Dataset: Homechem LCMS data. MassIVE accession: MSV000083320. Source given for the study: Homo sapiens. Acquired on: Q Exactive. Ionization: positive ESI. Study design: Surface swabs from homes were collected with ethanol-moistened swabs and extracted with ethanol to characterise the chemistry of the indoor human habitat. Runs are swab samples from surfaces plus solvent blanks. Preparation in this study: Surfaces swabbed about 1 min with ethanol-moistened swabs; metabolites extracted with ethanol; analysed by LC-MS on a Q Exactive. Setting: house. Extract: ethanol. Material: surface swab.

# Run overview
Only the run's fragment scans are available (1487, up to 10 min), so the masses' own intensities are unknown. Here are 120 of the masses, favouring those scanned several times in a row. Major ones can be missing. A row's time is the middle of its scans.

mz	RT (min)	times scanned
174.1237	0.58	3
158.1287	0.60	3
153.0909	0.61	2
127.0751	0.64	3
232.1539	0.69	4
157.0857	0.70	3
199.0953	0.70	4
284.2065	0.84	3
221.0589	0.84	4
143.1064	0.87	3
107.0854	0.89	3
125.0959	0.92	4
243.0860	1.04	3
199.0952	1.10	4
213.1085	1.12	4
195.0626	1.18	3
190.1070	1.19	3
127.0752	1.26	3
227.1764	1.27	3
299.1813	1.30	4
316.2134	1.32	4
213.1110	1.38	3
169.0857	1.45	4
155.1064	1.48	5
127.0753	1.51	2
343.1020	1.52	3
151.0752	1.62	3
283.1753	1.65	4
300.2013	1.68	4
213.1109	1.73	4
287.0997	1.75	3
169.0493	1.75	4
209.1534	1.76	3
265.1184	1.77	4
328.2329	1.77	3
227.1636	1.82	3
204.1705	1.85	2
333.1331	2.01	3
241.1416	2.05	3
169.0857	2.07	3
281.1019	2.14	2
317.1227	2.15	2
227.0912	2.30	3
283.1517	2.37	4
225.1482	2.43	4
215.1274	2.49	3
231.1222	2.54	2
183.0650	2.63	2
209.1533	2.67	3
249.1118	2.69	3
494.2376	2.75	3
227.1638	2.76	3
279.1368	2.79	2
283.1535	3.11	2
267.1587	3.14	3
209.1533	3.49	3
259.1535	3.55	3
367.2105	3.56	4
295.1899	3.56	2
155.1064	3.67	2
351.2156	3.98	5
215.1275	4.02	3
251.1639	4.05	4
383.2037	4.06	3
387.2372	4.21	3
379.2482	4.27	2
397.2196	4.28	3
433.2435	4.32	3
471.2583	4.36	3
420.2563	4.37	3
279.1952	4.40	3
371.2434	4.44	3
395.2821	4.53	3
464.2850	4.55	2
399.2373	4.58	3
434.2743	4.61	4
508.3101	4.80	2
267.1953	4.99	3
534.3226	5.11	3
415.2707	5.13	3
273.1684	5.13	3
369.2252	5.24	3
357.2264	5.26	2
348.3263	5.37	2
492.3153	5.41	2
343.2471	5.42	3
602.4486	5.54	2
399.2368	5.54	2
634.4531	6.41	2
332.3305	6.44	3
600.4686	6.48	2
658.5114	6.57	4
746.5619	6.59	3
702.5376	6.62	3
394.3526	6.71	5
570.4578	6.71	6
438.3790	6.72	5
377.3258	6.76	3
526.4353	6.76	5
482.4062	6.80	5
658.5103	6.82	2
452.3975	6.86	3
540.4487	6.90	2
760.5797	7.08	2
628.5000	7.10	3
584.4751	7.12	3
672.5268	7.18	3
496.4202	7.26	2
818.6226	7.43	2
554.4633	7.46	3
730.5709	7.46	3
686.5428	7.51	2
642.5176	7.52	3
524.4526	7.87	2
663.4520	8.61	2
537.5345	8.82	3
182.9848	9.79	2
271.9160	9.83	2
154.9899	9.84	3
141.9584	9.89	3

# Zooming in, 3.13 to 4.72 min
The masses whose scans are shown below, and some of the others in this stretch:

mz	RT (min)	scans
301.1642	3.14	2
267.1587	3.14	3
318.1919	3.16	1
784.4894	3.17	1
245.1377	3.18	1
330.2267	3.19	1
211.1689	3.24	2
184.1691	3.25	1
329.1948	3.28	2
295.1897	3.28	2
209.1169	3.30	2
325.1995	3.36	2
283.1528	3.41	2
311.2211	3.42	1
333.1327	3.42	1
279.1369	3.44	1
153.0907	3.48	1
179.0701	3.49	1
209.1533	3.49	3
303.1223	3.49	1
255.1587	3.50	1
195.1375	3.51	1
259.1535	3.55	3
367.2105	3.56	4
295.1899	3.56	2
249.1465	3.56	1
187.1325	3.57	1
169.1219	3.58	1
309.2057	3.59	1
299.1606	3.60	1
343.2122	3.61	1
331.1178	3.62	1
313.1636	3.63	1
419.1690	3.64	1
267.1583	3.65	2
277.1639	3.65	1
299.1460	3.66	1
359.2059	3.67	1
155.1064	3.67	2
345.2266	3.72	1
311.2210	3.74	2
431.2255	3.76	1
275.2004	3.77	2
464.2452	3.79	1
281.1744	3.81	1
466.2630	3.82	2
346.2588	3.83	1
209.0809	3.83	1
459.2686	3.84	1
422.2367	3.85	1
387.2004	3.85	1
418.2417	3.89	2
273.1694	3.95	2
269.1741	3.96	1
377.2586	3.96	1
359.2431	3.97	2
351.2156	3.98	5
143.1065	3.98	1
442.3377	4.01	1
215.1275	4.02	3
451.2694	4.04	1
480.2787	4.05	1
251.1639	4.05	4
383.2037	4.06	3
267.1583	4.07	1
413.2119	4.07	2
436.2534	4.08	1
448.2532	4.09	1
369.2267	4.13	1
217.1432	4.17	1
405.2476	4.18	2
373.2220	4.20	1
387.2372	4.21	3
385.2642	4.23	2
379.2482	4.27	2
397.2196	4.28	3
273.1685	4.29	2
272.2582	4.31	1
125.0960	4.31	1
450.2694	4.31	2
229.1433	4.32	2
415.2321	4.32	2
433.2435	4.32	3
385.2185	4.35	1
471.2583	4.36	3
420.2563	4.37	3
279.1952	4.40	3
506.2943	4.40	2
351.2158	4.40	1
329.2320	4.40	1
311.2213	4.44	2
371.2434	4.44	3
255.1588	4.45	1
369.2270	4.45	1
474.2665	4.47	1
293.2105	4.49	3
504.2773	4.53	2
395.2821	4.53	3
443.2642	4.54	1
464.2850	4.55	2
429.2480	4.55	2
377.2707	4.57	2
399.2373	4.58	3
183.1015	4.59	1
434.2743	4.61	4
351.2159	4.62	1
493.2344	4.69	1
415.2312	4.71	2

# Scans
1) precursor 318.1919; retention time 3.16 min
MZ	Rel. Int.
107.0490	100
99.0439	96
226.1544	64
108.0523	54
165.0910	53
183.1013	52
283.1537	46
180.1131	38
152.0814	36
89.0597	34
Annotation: Mass differences fit H2O + NH3 to 283.1537. Tentative composition C15H28NO6+.

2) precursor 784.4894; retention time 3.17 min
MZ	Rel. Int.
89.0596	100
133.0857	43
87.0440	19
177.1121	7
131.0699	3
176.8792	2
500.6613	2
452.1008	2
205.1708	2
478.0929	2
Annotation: Assigned product ions: 177.1121 C8H17O4+, 133.0857 C6H13O3+, 89.0596 C4H9O2+, 87.0440 C4H7O2+. [M+NH4]+ of C34H70O18, probably HO-PEG17-OH, OCCOCCOCCOCCOCCOCCOCCOCCOCCOCCOCCOCCOCCOCCOCCOCCOCCO. Class: Organooxygen compounds.
Ranked candidates for C34H70O18 [M+NH4]+:
- 87% HO-PEG17-OH, OCCOCCOCCOCCOCCOCCOCCOCCOCCOCCOCCOCCOCCOCCOCCOCCOCCO
- 13% something else

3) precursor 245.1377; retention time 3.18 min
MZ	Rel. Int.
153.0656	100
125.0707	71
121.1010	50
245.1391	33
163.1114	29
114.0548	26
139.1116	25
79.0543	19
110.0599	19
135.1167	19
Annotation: Assigned ions: 163.1114 C11H15O+, 139.1116 C9H15O+, 121.1010 C9H13+. Tentative composition C12H21O5+.

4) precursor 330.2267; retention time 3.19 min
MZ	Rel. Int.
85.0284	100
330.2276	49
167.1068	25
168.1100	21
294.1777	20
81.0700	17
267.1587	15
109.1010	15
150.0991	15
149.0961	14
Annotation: Tentative composition C17H32NO5+. Class: Fatty Acyls.

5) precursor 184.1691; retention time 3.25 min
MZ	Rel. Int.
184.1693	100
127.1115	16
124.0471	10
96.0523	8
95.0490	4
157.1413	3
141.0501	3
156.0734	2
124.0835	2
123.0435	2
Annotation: Tentative composition C11H22NO+. The call may need more than this one scan.

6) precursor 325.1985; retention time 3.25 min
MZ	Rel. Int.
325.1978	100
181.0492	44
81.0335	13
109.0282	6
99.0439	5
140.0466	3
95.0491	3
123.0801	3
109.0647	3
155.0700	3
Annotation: Tentative composition C16H30NaO5+. This ion alone may not settle the call.

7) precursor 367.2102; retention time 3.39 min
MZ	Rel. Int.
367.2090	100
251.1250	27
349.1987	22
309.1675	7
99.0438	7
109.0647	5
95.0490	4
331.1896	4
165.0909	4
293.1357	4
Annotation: Reads as magnesium adduct ion (MgC16H36O5Cl+).

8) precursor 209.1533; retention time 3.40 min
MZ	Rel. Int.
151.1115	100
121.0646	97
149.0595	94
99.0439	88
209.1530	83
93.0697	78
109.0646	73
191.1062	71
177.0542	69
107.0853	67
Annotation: Fragments: 151.1115 C10H15O+, 121.0646 C8H9O+, 99.0439 C5H7O2+, 93.0697 C7H9+. Ion C13H21O2+, likely [M+H]+ of C13H20O2; structure open.
Ranked candidates for C13H20O2 [M+H]+:
- 17% CC(=O)C=CC12OC1(C)CCCC2(C)C
- 7% hydroxy-beta-ionone, CC(=O)C=CC1=C(C)CC(O)CC1(C)C
- 4% CC(=O)C=CC1C(C)=CCC(O)C1(C)C
- 72% something else

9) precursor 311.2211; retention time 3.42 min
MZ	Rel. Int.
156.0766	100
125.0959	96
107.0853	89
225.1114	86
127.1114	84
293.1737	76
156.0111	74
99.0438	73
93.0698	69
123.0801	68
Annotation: Assigned ions: 225.1114 C12H17O4+, 127.1114 C8H15O+, 125.0959 C8H13O+, 107.0853 C8H11+. The ion is C18H31O4+.

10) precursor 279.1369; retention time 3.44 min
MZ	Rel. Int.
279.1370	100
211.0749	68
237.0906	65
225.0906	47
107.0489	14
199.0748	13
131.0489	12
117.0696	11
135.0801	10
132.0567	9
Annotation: Mass differences fit C3H6 to 237.0906, C5H8 to 211.0749. Fragments: 237.0906 C16H13O2+, 211.0749 C14H11O2+. Ion C19H19O2+, likely [M+H]+ of C19H18O2; structure open.
Ranked candidates:
- 26% Oc1ccc2cc1Oc1ccc(cc1)CCC=CC=CC2 as [M+H]+
- 4% Oc1ccc2cc1Oc1ccc(cc1)CCC=CC(O)CC2 as [M+H-H2O]+
- 70% something else

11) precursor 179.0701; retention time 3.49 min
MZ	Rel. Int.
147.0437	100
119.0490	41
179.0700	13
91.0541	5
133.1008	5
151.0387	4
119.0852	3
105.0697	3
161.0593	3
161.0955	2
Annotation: Mass differences fit CH4O to 147.0437, C2H4O2 to 119.0490. Assigned ions: 147.0437 C9H7O2+, 119.0490 C8H7O+. [M+H]+ of C10H10O3; a weak lead is Methyl 4-hydroxycinnamate, COC(=O)C=Cc1ccc(O)cc1 or something close to it.
Ranked candidates for C10H10O3 [M+H]+:
- 19% Methyl 4-hydroxycinnamate, COC(=O)C=Cc1ccc(O)cc1
- 7% Coniferyl aldehyde, COc1cc(C=CC=O)ccc1O
- 74% something else

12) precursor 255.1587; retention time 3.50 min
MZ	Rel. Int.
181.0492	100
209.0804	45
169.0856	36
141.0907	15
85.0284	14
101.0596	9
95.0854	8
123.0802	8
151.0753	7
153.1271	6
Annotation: Assigned product ions: 169.0856 C9H13O3+, 141.0907 C8H13O2+, 101.0596 C5H9O2+, 85.0284 C4H5O2+. Ion C14H23O4+, likely [M+H]+ of C14H22O4; structure open. Some main peaks are unassigned, so the spectrum may be mixed.

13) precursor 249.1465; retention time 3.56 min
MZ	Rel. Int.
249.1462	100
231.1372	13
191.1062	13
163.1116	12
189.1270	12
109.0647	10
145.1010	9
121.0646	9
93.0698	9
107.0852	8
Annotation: Ion C13H22NaO3+, likely [M+Na]+ of C13H22O3; structure open. This ion alone may not settle the call.

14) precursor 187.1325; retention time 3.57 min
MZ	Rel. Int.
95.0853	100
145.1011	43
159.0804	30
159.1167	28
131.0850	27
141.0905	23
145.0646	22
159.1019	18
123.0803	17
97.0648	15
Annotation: Mass differences fit C2H4 to 159.1019, C2H6O to 141.0905. Assigned product ions: 159.1019 C8H15O3+, 141.0905 C8H13O2+, 95.0853 C7H11+. Ion C10H19O3+, likely [M+H]+ of C10H18O3; structure open.

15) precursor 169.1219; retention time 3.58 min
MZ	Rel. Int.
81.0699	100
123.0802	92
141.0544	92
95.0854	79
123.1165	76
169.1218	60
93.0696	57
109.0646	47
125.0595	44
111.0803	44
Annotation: Mass differences fit CH2O2 to 123.1165, C2H6O to 123.0802. Peaks explained: 123.0802 C8H11O+, 95.0854 C7H11+, 81.0699 C6H9+. Ion C10H17O2+, likely [M+H]+ of C10H16O2; structure open.

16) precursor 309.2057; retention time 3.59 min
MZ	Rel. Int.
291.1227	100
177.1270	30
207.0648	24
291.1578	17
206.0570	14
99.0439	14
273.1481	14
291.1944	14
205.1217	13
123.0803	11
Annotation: Mass differences fit H2O to 291.1944. Assigned product ions: 291.1944 C18H27O3+, 177.1270 C12H17O+, 99.0439 C5H7O2+. Tentative composition C18H29O4+. Some main peaks are unassigned, so the spectrum may be mixed.

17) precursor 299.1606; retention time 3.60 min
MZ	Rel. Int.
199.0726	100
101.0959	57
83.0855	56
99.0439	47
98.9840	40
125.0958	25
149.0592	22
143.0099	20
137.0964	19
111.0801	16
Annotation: Fragments: 199.0726 C6H16O5P+, 101.0959 C6H13O+, 83.0855 C6H11+. Likely Bis(2-butoxyethyl) hydrogen phosphate, CCCCOCCOP(=O)(O)OCCOCCCC or a close isomer (C12H27O6P, [M+H]+). Class: Organic phosphoric acids and derivatives.
Ranked candidates for C12H27O6P [M+H]+:
- 42% Bis(2-butoxyethyl) hydrogen phosphate, CCCCOCCOP(=O)(O)OCCOCCCC
- 58% something else

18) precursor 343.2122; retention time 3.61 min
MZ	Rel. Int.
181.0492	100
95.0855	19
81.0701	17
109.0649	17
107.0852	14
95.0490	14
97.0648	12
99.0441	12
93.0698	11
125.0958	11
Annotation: Assigned ions: 181.0492 C9H9O4+, 95.0855 C7H11+. Tentative composition C18H31O6+.

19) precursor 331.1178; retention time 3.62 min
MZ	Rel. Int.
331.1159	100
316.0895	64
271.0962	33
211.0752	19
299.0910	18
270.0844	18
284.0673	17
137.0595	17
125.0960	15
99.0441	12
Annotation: Mass differences fit CH4O to 299.0910, C2H4O2 to 271.0962. Assigned product ions: 299.0910 C17H15O5+, 271.0962 C16H15O4+, 211.0752 C14H11O2+, 137.0595 C8H9O2+, 125.0960 C8H13O+, 99.0441 C5H7O2+. Ion C18H19O6+, likely [M+H]+ of C18H18O6; structure open.

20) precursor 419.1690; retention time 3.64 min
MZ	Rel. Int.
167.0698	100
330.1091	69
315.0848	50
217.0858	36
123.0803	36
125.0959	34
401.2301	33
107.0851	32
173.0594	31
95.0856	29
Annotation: Fragments: 315.0848 C17H15O6+, 167.0698 C9H11O3+. Tentatively syringaresinol, COc1cc(C2OCC3C(c4cc(OC)c(O)c(OC)c4)OCC23)cc(OC)c1O (C22H26O8, [M+H]+).
Ranked candidates for C22H26O8 [M+H]+:
- 52% syringaresinol, COc1cc(C2OCC3C(c4cc(OC)c(O)c(OC)c4)OCC23)cc(OC)c1O
- 48% something else

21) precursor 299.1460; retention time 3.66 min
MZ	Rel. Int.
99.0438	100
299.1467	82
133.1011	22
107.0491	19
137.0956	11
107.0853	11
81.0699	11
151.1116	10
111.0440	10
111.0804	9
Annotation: Tentative composition C13H24NaO6+. This ion alone may not settle the call.

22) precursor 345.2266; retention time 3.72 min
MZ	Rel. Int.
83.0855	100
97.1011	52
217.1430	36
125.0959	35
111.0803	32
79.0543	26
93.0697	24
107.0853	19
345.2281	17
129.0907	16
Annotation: Peaks explained: 217.1430 C11H21O4+, 125.0959 C8H13O+, 97.1011 C7H13+, 83.0855 C6H11+. Tentative composition C18H33O6+.

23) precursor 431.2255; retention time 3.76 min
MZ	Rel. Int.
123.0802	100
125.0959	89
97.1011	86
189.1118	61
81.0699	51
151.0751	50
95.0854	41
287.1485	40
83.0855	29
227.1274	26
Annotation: Assigned ions: 125.0959 C8H13O+, 123.0802 C8H11O+, 97.1011 C7H13+. Tentative composition C21H35O9+.

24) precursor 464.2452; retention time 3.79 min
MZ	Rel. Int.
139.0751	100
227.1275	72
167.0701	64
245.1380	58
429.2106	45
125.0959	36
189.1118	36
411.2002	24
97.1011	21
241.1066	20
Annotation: Small ions: 125.0959 C8H13O+, 97.1011 C7H13+.

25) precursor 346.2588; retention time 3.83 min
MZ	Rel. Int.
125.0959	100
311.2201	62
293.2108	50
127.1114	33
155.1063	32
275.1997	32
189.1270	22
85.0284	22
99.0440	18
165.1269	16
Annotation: Fragment formulas: 311.2201 C18H31O4+, 293.2108 C18H29O3+, 125.0959 C8H13O+. Ion C18H36NO5+, likely [M+NH4]+ of C18H32O5; structure open.

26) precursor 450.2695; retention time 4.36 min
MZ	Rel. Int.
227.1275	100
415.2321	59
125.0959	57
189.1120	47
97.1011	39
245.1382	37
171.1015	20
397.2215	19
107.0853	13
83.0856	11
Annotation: Fragments: 415.2321 C21H35O8+, 227.1275 C12H19O4+. Tentative composition C21H40NO9+.

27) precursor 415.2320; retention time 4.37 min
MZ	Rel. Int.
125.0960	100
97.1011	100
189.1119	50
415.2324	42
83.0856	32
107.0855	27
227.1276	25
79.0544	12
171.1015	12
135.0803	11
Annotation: Fragment formulas: 227.1276 C12H19O4+, 189.1119 C9H17O4+, 125.0960 C8H13O+, 107.0855 C8H11+, 97.1011 C7H13+, 83.0856 C6H11+. The ion is C21H35O8+.

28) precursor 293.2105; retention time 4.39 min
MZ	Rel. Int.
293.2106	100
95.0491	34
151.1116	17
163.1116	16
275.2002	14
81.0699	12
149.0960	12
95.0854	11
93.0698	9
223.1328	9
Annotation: Peaks explained: 151.1116 C10H15O+, 95.0491 C6H7O+. The ion is C18H29O3+.

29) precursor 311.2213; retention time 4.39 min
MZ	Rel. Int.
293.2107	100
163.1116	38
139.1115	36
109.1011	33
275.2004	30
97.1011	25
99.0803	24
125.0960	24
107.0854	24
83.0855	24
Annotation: Peaks explained: 293.2107 C18H29O3+, 163.1116 C11H15O+, 139.1115 C9H15O+, 109.1011 C8H13+. The ion is C18H31O4+.

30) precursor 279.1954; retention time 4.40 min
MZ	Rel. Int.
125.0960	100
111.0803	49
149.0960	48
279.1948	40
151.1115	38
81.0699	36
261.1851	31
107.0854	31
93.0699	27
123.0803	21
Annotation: Fragments: 149.0960 C10H13O+, 125.0960 C8H13O+, 111.0803 C7H11O+. The ion is C17H27O3+.

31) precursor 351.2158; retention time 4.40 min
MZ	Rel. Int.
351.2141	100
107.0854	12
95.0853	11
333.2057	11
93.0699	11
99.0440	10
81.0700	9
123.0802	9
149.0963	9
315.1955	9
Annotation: Fragments: 333.2057 C20H29O4+, 107.0854 C8H11+, 99.0440 C5H7O2+, 95.0853 C7H11+, 93.0699 C7H9+, 81.0700 C6H9+. Tentative composition C20H31O5+.

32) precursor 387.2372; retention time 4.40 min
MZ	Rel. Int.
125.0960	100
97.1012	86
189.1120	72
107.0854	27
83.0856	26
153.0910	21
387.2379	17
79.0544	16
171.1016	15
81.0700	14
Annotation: Fragments: 189.1120 C9H17O4+, 125.0960 C8H13O+, 97.1012 C7H13+. Ion C20H35O7+, likely [M+H]+ of C20H34O7; structure open.
Ranked candidates for C20H34O7 [M+H]+:
- 14% CCOC(=O)CCCCCCCC(=O)OC(=O)CCCCCCCC(=O)O (in silico)
- 86% something else

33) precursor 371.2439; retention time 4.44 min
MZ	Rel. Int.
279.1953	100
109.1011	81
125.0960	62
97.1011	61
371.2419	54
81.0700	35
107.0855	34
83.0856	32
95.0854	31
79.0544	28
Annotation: The ion is C20H35O6+. This ion alone may not settle the call.

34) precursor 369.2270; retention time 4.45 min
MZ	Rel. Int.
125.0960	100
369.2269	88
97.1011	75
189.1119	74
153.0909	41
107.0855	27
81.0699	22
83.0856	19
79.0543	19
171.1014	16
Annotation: Fragments: 189.1119 C9H17O4+, 153.0909 C9H13O2+, 125.0960 C8H13O+, 97.1011 C7H13+. The ion is C20H33O6+.

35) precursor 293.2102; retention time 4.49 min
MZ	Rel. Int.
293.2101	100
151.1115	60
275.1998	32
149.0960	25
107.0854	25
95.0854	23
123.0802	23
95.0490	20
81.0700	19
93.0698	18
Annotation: Fragments: 275.1998 C18H27O2+, 151.1115 C10H15O+, 149.0960 C10H13O+. The ion is C18H29O3+. Class: Fatty Acyls.

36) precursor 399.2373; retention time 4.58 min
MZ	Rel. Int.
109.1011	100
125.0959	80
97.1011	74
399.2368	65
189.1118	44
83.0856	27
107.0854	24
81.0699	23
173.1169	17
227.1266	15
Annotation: Assigned ions: 189.1118 C9H17O4+, 125.0959 C8H13O+, 109.1011 C8H13+, 97.1011 C7H13+. The ion is C21H35O7+.

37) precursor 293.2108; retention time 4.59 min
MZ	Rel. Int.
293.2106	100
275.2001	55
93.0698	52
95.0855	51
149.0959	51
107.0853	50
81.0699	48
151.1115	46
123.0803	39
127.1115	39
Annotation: Peaks explained: 275.2001 C18H27O2+, 149.0959 C10H13O+, 107.0853 C8H11+, 95.0855 C7H11+, 93.0698 C7H9+, 81.0699 C6H9+. The ion is C18H29O3+. Class: Fatty Acyls.

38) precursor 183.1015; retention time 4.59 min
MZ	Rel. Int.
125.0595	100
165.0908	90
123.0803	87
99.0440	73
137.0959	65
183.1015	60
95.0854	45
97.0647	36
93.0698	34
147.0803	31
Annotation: Peaks explained: 165.0908 C10H13O2+, 125.0595 C7H9O2+, 123.0803 C8H11O+. The ion is C10H15O3+.

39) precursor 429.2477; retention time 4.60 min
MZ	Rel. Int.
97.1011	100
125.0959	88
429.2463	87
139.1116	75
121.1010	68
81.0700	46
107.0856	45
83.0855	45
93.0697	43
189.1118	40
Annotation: Assigned ions: 139.1116 C9H15O+, 125.0959 C8H13O+, 121.1010 C9H13+, 97.1011 C7H13+. The ion is C22H37O8+. Possibly formed in the source.

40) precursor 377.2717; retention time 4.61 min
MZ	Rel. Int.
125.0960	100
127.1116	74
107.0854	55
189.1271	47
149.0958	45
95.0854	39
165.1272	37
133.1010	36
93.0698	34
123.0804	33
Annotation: Assigned ions: 127.1116 C8H15O+, 125.0960 C8H13O+. Precursor ion composition C20H41O4S+; no structure assigned.

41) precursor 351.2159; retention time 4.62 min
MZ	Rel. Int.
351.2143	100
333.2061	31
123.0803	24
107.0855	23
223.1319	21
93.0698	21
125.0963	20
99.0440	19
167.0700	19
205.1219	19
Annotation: Peaks explained: 333.2061 C20H29O4+, 223.1319 C13H19O3+, 125.0963 C8H13O+, 123.0803 C8H11O+, 107.0855 C8H11+, 93.0698 C7H9+. Tentative composition C20H31O5+.

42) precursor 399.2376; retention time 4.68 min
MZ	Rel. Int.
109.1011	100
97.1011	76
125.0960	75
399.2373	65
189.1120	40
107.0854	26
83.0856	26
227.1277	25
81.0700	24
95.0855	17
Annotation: Fragments: 125.0960 C8H13O+, 109.1011 C8H13+, 97.1011 C7H13+. The ion is C21H35O7+.

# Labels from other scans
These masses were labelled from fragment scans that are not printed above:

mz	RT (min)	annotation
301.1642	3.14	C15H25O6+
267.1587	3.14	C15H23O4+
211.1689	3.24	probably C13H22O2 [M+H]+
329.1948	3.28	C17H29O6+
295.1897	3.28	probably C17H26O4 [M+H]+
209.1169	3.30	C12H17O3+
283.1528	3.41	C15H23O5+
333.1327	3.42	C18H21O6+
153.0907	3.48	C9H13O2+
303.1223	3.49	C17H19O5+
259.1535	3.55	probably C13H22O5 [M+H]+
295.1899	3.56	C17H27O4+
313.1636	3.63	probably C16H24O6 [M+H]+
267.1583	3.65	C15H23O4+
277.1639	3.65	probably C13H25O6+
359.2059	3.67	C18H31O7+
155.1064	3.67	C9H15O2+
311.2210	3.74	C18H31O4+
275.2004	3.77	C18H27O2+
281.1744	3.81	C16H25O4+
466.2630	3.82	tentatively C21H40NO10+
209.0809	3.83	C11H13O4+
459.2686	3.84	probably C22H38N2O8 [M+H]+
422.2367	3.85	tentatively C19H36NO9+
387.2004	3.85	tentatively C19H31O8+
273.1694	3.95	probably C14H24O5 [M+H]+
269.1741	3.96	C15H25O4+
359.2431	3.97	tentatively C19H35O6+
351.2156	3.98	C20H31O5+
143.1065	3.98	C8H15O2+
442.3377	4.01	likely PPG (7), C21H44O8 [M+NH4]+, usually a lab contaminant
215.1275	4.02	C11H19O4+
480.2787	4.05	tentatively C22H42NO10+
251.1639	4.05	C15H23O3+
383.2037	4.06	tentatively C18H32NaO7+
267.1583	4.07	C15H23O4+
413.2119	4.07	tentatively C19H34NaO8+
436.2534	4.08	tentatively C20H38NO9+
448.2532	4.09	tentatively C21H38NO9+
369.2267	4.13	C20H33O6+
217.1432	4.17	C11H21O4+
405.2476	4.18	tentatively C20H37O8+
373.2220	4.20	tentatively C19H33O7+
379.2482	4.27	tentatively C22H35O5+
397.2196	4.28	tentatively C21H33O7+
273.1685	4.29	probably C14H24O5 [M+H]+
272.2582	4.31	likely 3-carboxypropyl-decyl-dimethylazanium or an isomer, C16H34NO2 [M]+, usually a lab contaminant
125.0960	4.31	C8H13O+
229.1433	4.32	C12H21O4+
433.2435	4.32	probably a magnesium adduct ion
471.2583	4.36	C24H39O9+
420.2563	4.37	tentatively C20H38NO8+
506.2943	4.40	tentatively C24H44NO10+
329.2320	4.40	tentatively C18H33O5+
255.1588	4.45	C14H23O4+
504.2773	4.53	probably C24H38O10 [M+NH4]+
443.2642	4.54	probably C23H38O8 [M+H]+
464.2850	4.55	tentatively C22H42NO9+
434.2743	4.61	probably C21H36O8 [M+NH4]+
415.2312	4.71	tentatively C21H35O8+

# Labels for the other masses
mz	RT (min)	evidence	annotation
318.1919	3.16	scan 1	tentatively C15H28NO6+
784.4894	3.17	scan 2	likely HO-PEG17-OH, C34H70O18 [M+NH4]+, usually a lab contaminant
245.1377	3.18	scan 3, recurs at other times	tentatively C12H21O5+ (perhaps background, or a peak's tail)
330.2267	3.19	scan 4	tentatively C17H32NO5+
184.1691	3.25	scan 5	tentatively C11H22NO+
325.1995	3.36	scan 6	tentatively C16H30NaO5+
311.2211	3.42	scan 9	C18H31O4+
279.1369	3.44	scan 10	probably C19H18O2 [M+H]+
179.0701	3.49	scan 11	tentatively Methyl 4-hydroxycinnamate or an isomer, C10H10O3 [M+H]+
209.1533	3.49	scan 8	probably C13H20O2 [M+H]+
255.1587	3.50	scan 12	probably C14H22O4 [M+H]+ (the spectrum may be mixed)
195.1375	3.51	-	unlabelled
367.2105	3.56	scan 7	probably a magnesium adduct ion
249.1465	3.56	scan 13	probably C13H22O3 [M+Na]+
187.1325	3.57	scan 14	probably C10H18O3 [M+H]+
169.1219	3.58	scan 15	probably C10H16O2 [M+H]+
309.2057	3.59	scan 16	tentatively C18H29O4+ (the spectrum may be mixed)
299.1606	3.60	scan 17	likely Bis(2-butoxyethyl) hydrogen phosphate or an isomer, C12H27O6P [M+H]+, usually a lab contaminant
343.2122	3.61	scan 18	tentatively C18H31O6+
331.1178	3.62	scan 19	probably C18H18O6 [M+H]+
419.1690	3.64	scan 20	tentatively syringaresinol, C22H26O8 [M+H]+
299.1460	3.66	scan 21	tentatively C13H24NaO6+
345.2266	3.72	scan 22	tentatively C18H33O6+
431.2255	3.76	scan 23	tentatively C21H35O9+
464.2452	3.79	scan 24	unlabelled
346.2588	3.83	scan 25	probably C18H32O5 [M+NH4]+
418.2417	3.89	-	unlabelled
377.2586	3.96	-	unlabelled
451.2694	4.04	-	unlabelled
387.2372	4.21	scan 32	probably C20H34O7 [M+H]+
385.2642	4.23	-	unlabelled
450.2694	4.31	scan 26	tentatively C21H40NO9+
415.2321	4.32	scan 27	C21H35O8+
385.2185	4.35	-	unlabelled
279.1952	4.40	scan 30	C17H27O3+
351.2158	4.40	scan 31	tentatively C20H31O5+
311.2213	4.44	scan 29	C18H31O4+
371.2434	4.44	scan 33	probably C20H35O6+
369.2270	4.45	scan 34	C20H33O6+
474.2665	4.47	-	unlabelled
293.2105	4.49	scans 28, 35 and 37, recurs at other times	C18H29O3+ (perhaps background, or a peak's tail)
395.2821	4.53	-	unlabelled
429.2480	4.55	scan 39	C22H37O8+
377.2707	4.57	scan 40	C20H41O4S+
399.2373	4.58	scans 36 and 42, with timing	probably [M+H-H2O]+ of the molecule that gives 434.2743 (C21H36O8)
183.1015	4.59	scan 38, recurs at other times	C10H15O3+ (perhaps background, or a peak's tail)
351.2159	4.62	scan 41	tentatively C20H31O5+
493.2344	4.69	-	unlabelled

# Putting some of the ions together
- At 4.61 min, 2 masses probably come from one molecule, C21H36O8: 434.2743 [M+NH4]+ and 399.2373 [M+H-H2O]+.